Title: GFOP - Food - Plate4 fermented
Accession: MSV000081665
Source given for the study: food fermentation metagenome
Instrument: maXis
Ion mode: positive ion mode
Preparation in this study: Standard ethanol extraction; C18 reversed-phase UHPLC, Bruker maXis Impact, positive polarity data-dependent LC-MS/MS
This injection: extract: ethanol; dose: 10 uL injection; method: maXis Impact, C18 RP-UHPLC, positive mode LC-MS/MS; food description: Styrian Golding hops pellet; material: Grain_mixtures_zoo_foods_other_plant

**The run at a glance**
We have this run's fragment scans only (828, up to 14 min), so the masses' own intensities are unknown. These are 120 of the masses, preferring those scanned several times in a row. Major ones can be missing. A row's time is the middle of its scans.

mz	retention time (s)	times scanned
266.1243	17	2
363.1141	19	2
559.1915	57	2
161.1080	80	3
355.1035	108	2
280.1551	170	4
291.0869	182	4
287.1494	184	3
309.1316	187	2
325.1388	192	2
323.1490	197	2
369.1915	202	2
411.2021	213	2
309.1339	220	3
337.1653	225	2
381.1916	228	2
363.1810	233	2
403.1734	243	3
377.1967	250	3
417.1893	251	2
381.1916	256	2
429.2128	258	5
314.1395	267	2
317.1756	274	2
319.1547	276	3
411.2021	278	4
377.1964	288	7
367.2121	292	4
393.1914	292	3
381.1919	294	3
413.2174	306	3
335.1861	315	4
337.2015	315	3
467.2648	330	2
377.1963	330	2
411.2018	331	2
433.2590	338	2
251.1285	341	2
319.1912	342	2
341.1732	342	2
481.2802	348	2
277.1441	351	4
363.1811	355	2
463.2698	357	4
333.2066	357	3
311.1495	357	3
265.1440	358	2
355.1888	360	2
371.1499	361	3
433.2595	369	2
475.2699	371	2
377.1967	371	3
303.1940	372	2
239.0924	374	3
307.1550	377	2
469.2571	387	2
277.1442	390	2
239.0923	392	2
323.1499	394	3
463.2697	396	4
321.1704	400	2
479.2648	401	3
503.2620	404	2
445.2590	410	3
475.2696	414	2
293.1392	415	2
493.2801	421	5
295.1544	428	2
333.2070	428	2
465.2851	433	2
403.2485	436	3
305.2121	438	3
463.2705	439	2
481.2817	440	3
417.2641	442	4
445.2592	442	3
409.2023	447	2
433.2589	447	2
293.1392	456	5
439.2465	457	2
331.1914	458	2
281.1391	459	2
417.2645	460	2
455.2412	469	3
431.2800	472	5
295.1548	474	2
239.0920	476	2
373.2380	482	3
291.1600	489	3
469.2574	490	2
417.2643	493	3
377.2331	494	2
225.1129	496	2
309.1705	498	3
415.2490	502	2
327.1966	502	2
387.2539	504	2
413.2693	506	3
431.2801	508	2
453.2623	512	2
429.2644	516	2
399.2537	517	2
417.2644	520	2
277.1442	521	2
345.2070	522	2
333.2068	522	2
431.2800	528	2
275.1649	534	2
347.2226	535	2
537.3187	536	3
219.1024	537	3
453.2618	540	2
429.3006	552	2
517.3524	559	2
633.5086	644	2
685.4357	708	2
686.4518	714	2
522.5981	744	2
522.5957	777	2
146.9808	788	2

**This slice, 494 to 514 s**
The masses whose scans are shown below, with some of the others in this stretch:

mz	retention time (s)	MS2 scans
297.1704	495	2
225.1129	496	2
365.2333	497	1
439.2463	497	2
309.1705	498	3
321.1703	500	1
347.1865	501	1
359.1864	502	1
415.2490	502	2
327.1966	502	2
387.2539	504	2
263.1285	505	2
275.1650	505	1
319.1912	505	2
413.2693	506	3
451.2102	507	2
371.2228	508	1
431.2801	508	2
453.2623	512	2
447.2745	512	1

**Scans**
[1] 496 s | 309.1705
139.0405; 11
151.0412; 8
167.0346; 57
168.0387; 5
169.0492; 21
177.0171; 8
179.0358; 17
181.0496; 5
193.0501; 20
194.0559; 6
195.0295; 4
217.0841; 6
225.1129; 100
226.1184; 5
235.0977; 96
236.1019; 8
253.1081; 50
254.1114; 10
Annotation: Ion C17H25O5+, likely [M+H]+ of C17H24O5; structure open.
Annotated peaks:
- 139.0405: C7H7O3+
- 167.0346: C8H7O4+
- 179.0358: C9H7O4+
- 181.0496: C9H9O4+
- 193.0501: C10H9O4+
- 195.0295: C9H7O5+
- 225.1129: C12H17O4+ loss of C5H8O
- 235.0977: C13H15O4+ loss of C4H10O
- 253.1081: C13H17O5+ loss of C4H8

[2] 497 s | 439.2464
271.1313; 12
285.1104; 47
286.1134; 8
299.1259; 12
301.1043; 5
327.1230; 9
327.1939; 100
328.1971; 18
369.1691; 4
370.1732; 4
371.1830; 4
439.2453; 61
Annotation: Ion C25H36NaO5+, likely [M+Na]+ of C25H36O5; structure open. Another ion of the same compound would help confirm this.
Annotated peaks:
- 271.1313: C15H20NaO3+
- 285.1104: C15H18NaO4+
- 299.1259: C16H20NaO4+
- 327.1230: C17H20NaO5+
- 327.1939: C19H28NaO3+
- 439.2453: C25H36NaO5+ precursor

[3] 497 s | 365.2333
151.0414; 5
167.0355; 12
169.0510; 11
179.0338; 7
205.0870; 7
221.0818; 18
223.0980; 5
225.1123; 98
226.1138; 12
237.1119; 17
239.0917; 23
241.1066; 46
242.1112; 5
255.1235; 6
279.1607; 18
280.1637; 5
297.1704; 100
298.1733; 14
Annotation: Ion C21H33O5+, likely [M+H]+ of C21H32O5; structure open.
Chance of each structure for C21H32O5 [M+H]+:
- CCC(C)C(=O)C1C(=O)C(CCC(C)C)C(=O)C(O)(CC=C(C)C)C1=O: 0.16
- CC(C)=CCC1(O)C(=O)C(C(=O)CC(C)C)=C(O)C(CCC(C)C)=C1O (in silico): 0.03
- other: 0.81
Annotated peaks:
- 167.0355: C8H7O4+
- 169.0510: C8H9O4+
- 179.0338: C9H7O4+
- 205.0870: C12H13O3+
- 221.0818: C12H13O4+
- 223.0980: C12H15O4+
- 225.1123: C12H17O4+
- 239.0917: C12H15O5+
- 255.1235: C13H19O5+
- 279.1607: C16H23O4+ loss of C5H10O
- 297.1704: C16H25O5+ loss of C5H8

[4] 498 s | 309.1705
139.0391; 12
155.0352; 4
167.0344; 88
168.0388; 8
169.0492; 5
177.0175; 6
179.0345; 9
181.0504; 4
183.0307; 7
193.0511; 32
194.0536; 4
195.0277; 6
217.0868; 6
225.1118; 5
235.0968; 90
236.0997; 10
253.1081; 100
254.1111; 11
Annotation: Ion C17H25O5+, likely [M+H]+ of C17H24O5; structure open.
Annotated peaks:
- 139.0391: C7H7O3+
- 155.0352: C7H7O4+
- 167.0344: C8H7O4+
- 179.0345: C9H7O4+
- 181.0504: C9H9O4+
- 193.0511: C10H9O4+
- 235.0968: C13H15O4+ loss of C4H10O
- 253.1081: C13H17O5+ loss of C4H8

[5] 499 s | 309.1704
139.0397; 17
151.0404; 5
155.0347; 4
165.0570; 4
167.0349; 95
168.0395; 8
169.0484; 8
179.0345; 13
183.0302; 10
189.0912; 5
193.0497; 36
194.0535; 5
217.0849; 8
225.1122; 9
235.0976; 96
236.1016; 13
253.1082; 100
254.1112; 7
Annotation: Ion C17H25O5+, likely [M+H]+ of C17H24O5; structure open.
Annotated peaks:
- 139.0397: C7H7O3+
- 151.0404: C8H7O3+
- 167.0349: C8H7O4+
- 179.0345: C9H7O4+
- 183.0302: C8H7O5+
- 189.0912: C12H13O2+
- 193.0497: C10H9O4+
- 225.1122: C12H17O4+ loss of C5H8O
- 235.0976: C13H15O4+ loss of C4H10O
- 253.1082: C13H17O5+ loss of C4H8

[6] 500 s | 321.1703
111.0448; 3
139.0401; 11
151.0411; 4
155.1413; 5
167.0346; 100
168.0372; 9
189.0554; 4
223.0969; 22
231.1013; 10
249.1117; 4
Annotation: Ion C18H25O5+, likely [M+H]+ of C18H24O5; structure open.
Annotated peaks:
- 139.0401: C7H7O3+
- 167.0346: C8H7O4+
- 189.0554: C11H9O3+
- 223.0969: C12H15O4+ loss of C6H10O

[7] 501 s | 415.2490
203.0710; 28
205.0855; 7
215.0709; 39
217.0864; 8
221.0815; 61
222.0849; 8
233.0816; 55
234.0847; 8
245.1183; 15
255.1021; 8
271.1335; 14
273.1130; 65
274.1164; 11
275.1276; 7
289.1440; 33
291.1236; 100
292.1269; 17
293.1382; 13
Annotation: Ion C25H35O5+, likely [M+H]+ of C25H34O5; structure open.
Chance of each structure for C25H34O5 [M+H]+:
- CC(C)=CCC1=C2OC(C(C)(C)O)=CC2(CC=C(C)C)C(=O)C(C(=O)C(C)C)=C1O (in silico): 0.10
- other: 0.90
Annotated peaks:
- 203.0710: C12H11O3+
- 215.0709: C13H11O3+
- 217.0864: C13H13O3+
- 221.0815: C12H13O4+
- 233.0816: C13H13O4+
- 245.1183: C15H17O3+
- 255.1021: C16H15O3+
- 271.1335: C17H19O3+
- 273.1130: C16H17O4+
- 289.1440: C17H21O4+
- 291.1236: C16H19O5+

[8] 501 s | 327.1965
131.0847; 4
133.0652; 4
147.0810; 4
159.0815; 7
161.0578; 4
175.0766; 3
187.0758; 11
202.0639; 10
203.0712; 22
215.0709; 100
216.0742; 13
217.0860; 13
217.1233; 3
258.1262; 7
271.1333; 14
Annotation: Ion formula C21H27O3+; adduct and structure open.
Annotated peaks:
- 159.0815: C11H11O+
- 187.0758: C12H11O2+
- 202.0639: C12H10O3+•
- 203.0712: C12H11O3+
- 215.0709: C13H11O3+
- 217.0860: C13H13O3+
- 271.1333: C17H19O3+ loss of C4H8

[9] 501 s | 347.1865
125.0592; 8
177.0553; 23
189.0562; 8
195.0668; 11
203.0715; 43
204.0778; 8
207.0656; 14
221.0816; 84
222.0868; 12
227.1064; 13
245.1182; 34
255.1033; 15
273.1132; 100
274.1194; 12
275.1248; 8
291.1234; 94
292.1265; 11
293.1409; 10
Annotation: Ion formula C20H27O5+; adduct and structure open.
Annotated peaks:
- 177.0553: C10H9O3+
- 189.0562: C11H9O3+
- 195.0668: C10H11O4+
- 203.0715: C12H11O3+
- 207.0656: C11H11O4+
- 221.0816: C12H13O4+
- 245.1182: C15H17O3+
- 273.1132: C16H17O4+ loss of C4H10O
- 291.1234: C16H19O5+ loss of C4H8
- 293.1409: C16H21O5+ loss of C4H6

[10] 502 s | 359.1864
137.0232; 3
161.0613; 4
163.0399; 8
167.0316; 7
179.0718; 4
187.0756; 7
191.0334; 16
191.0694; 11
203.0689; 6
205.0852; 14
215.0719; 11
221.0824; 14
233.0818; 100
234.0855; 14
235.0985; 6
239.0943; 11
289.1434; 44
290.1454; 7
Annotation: Ion formula C21H27O5+; adduct and structure open.
Annotated peaks:
- 163.0399: C9H7O3+
- 179.0718: C10H11O3+
- 187.0756: C12H11O2+
- 215.0719: C13H11O3+
- 221.0824: C12H13O4+
- 233.0818: C13H13O4+
- 235.0985: C13H15O4+
- 289.1434: C17H21O4+ loss of C4H6O

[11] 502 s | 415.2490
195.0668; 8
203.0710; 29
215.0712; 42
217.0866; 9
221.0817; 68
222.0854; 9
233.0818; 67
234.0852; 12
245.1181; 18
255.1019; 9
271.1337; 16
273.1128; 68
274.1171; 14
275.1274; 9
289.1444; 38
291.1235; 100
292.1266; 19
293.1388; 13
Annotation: Ion C25H35O5+, likely [M+H]+ of C25H34O5; structure open.
Chance of each structure for C25H34O5 [M+H]+:
- CC(C)=CCC1=C2OC(C(C)(C)O)=CC2(CC=C(C)C)C(=O)C(C(=O)C(C)C)=C1O (in silico): 0.10
- other: 0.90
Annotated peaks:
- 195.0668: C10H11O4+
- 203.0710: C12H11O3+
- 215.0712: C13H11O3+
- 217.0866: C13H13O3+
- 221.0817: C12H13O4+
- 233.0818: C13H13O4+
- 245.1181: C15H17O3+
- 255.1019: C16H15O3+
- 271.1337: C17H19O3+
- 273.1128: C16H17O4+
- 289.1444: C17H21O4+
- 291.1235: C16H19O5+
- 293.1388: C16H21O5+

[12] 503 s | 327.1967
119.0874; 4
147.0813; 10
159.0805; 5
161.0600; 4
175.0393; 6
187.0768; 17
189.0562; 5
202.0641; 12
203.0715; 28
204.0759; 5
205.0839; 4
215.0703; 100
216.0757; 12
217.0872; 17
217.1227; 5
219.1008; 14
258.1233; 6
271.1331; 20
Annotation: Ion formula C21H27O3+; adduct and structure open.
Annotated peaks:
- 147.0813: C10H11O+
- 159.0805: C11H11O+
- 161.0600: C10H9O2+
- 175.0393: C10H7O3+
- 187.0768: C12H11O2+
- 189.0562: C11H9O3+
- 202.0641: C12H10O3+•
- 203.0715: C12H11O3+
- 215.0703: C13H11O3+
- 217.0872: C13H13O3+
- 217.1227: C14H17O2+
- 271.1331: C17H19O3+ loss of C4H8

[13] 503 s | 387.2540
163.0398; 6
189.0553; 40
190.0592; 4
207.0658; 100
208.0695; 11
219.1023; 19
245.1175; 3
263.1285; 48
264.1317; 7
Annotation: Ion C24H35O4+, likely [M+H]+ of C24H34O4; structure open.
Annotated peaks:
- 163.0398: C9H7O3+
- 189.0553: C11H9O3+
- 207.0658: C11H11O4+
- 219.1023: C13H15O3+
- 263.1285: C15H19O4+

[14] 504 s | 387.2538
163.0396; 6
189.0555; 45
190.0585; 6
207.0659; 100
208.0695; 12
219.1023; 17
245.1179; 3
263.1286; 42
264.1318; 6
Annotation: Ion C24H35O4+, likely [M+H]+ of C24H34O4; structure open.
Annotated peaks:
- 163.0396: C9H7O3+
- 189.0555: C11H9O3+
- 207.0659: C11H11O4+
- 219.1023: C13H15O3+
- 263.1286: C15H19O4+

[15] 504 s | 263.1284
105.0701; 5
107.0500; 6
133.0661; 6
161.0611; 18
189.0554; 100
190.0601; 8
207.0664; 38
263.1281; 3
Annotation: Ion formula C15H19O4+; adduct and structure open.
Annotated peaks:
- 105.0701: C8H9+
- 107.0500: C7H7O+
- 133.0661: C9H9O+
- 161.0611: C10H9O2+
- 189.0554: C11H9O3+ loss of C4H10O
- 207.0664: C11H11O4+ loss of C4H8
- 263.1281: C15H19O4+ precursor

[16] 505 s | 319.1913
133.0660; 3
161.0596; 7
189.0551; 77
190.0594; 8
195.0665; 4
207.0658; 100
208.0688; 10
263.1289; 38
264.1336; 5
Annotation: Ion C19H27O4+, likely [M+H]+ of C19H26O4; structure open.
Chance of each structure for C19H26O4 [M+H]+:
- COc1c(CC=C(C)C)c(O)c(CC=C(C)C)c(O)c1C(C)=O: 0.13
- COc1c(CC=C(C)C)c(O)c(C(C)=O)c(O)c1CC=C(C)C: 0.04
- other: 0.83
Annotated peaks:
- 161.0596: C10H9O2+
- 189.0551: C11H9O3+
- 207.0658: C11H11O4+
- 263.1289: C15H19O4+ loss of C4H8

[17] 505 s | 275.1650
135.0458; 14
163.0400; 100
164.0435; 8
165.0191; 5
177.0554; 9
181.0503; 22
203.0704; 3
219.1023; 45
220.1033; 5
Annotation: Ion C17H23O3+, likely [M+H]+ of C17H22O3; structure open.
Chance of each structure for C17H22O3 [M+H]+:
- Nervogenic acid, CC(C)=CCc1cc(C(=O)O)cc(CC=C(C)C)c1O: 0.24
- 3,4-dihydroxy-2,5-bis(3-methylbut-2-enyl)benzaldehyde, CC(C)=CCc1cc(C=O)c(CC=C(C)C)c(O)c1O: 0.05
- 2,4-dihydroxy-3,5-bis(3-methylbut-2-enyl)benzaldehyde, CC(C)=CCc1cc(C=O)c(O)c(CC=C(C)C)c1O (in silico): 0.04
- other: 0.67
Annotated peaks:
- 163.0400: C9H7O3+
- 177.0554: C10H9O3+ loss of C7H14
- 219.1023: C13H15O3+ loss of C4H8

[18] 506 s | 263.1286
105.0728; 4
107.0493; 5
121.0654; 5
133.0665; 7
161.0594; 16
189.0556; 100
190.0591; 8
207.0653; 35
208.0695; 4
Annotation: Ion C15H19O4+, likely [M+H]+ of C15H18O4; structure open.
Annotated peaks:
- 107.0493: C7H7O+
- 121.0654: C8H9O+
- 189.0556: C11H9O3+ loss of C4H10O
- 207.0653: C11H11O4+ loss of C4H8

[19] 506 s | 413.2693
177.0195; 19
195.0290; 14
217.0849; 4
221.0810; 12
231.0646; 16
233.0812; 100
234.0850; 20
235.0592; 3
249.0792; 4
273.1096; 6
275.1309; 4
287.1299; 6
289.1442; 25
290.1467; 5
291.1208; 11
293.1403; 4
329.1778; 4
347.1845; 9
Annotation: Ion formula C26H37O4+; adduct and structure open. Another ion of the same compound would help confirm this.
Annotated peaks:
- 177.0195: C9H5O4+
- 221.0810: C12H13O4+
- 233.0812: C13H13O4+
- 287.1299: C17H19O4+
- 289.1442: C17H21O4+
- 329.1778: C20H25O4+ loss of C6H12

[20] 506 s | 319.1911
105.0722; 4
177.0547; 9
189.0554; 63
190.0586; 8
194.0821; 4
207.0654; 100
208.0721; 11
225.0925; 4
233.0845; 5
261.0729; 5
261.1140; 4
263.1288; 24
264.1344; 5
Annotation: Ion C19H27O4+, likely [M+H]+ of C19H26O4; structure open.
Chance of each structure for C19H26O4 [M+H]+:
- COc1c(CC=C(C)C)c(O)c(CC=C(C)C)c(O)c1C(C)=O: 0.13
- COc1c(CC=C(C)C)c(O)c(C(C)=O)c(O)c1CC=C(C)C: 0.04
- other: 0.83
Annotated peaks:
- 177.0547: C10H9O3+
- 189.0554: C11H9O3+
- 207.0654: C11H11O4+
- 261.1140: C15H17O4+ loss of C4H10
- 263.1288: C15H19O4+ loss of C4H8

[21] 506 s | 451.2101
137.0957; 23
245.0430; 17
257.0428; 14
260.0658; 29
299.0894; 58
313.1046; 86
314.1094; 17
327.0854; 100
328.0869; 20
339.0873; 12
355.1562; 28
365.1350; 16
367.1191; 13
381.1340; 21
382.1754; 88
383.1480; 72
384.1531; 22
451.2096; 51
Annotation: Best ion formula, uncertain: C25H32NaO6+.
Annotated peaks:
- 245.0430: C11H10NaO5+
- 257.0428: C12H10NaO5+
- 260.0658: C12H13NaO5+•
- 299.0894: C15H16NaO5+
- 313.1046: C16H18NaO5+
- 327.0854: C16H16NaO6+
- 339.0873: C17H16NaO6+
- 355.1562: C21H23O5+ loss of C4H9NaO
- 381.1340: C20H22NaO6+ loss of C5H10
- 382.1754: C21H27NaO5+•
- 383.1480: C20H24NaO6+ loss of C5H8
- 451.2096: C25H32NaO6+ precursor

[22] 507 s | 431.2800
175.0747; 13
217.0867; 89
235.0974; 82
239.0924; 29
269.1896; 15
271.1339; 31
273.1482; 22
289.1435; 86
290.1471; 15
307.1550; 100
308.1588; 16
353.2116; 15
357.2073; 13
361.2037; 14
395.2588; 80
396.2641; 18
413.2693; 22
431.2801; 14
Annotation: Ion C26H39O5+, likely [M+H]+ of C26H38O5; structure open.
Annotated peaks:
- 217.0867: C13H13O3+
- 235.0974: C13H15O4+
- 239.0924: C12H15O5+
- 271.1339: C17H19O3+
- 289.1435: C17H21O4+
- 307.1550: C17H23O5+
- 353.2116: C23H29O3+
- 357.2073: C22H29O4+ loss of C4H10O
- 361.2037: C21H29O5+ loss of C5H10
- 395.2588: C26H35O3+ loss of 2 H2O
- 413.2693: C26H37O4+ loss of H2O
- 431.2801: C26H39O5+ precursor

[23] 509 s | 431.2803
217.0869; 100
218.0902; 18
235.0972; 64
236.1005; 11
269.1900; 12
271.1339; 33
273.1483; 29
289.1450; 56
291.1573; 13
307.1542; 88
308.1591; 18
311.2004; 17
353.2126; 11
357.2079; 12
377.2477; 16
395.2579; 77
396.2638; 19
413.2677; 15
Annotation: Ion C26H39O5+, likely [M+H]+ of C26H38O5; structure open.
Annotated peaks:
- 217.0869: C13H13O3+
- 235.0972: C13H15O4+
- 269.1900: C19H25O+
- 271.1339: C17H19O3+
- 289.1450: C17H21O4+
- 307.1542: C17H23O5+
- 353.2126: C23H29O3+
- 357.2079: C22H29O4+ loss of C4H10O
- 377.2477: C26H33O2+ loss of 3 H2O

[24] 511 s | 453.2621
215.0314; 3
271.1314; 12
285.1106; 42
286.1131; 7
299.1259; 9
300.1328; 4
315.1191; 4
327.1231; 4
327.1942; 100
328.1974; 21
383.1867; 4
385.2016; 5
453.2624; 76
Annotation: Appears at about the same time as scan 22, and together they fit one molecule, C26H38O5, as [M+H]+ there and [M+Na]+ here. The ion is then C26H38NaO5+.
Annotated peaks:
- 271.1314: C15H20NaO3+
- 285.1106: C15H18NaO4+
- 299.1259: C16H20NaO4+
- 327.1942: C19H28NaO3+
- 385.2016: C21H30NaO5+ loss of C5H8
- 453.2624: C26H38NaO5+ precursor

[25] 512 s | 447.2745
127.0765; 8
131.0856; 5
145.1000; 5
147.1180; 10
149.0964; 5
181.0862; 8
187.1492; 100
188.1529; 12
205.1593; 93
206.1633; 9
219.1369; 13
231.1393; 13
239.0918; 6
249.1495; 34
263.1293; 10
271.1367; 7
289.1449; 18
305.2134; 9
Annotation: Best ion formula, uncertain: C26H39O6+.
Annotated peaks:
- 127.0765: C7H11O2+
- 131.0856: C10H11+
- 147.1180: C11H15+
- 149.0964: C10H13O+
- 181.0862: C10H13O3+
- 187.1492: C14H19+
- 205.1593: C14H21O+
- 231.1393: C15H19O2+
- 239.0918: C12H15O5+
- 249.1495: C15H21O3+
- 263.1293: C15H19O4+
- 289.1449: C17H21O4+
- 305.2134: C19H29O3+

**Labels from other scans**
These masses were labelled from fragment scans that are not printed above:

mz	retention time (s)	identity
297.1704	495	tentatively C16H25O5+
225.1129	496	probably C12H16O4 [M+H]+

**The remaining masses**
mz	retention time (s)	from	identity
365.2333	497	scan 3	probably C21H32O5 [M+H]+
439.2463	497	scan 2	probably C25H36O5 [M+Na]+
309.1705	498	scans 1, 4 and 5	probably C17H24O5 [M+H]+
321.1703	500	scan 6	probably C18H24O5 [M+H]+
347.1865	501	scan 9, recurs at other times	C20H27O5+ (perhaps background, or a peak's tail)
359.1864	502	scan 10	C21H27O5+
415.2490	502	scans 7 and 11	probably C25H34O5 [M+H]+
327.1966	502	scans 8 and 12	C21H27O3+
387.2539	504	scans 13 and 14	probably C24H34O4 [M+H]+
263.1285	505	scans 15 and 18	probably C15H18O4 [M+H]+
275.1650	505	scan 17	probably C17H22O3 [M+H]+
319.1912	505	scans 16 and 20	probably C19H26O4 [M+H]+
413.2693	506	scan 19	probably C26H37O4+
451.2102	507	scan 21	tentatively C25H32NaO6+
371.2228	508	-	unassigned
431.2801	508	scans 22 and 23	probably C26H38O5 [M+H]+
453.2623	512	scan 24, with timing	probably [M+Na]+ of the molecule that gives 431.2801 (C26H38O5)
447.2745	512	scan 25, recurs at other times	tentatively C26H39O6+ (perhaps background, or a peak's tail)

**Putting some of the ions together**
- At 508 s, 2 masses probably come from one molecule, C26H38O5: 431.2801 [M+H]+ and 453.2623 [M+Na]+.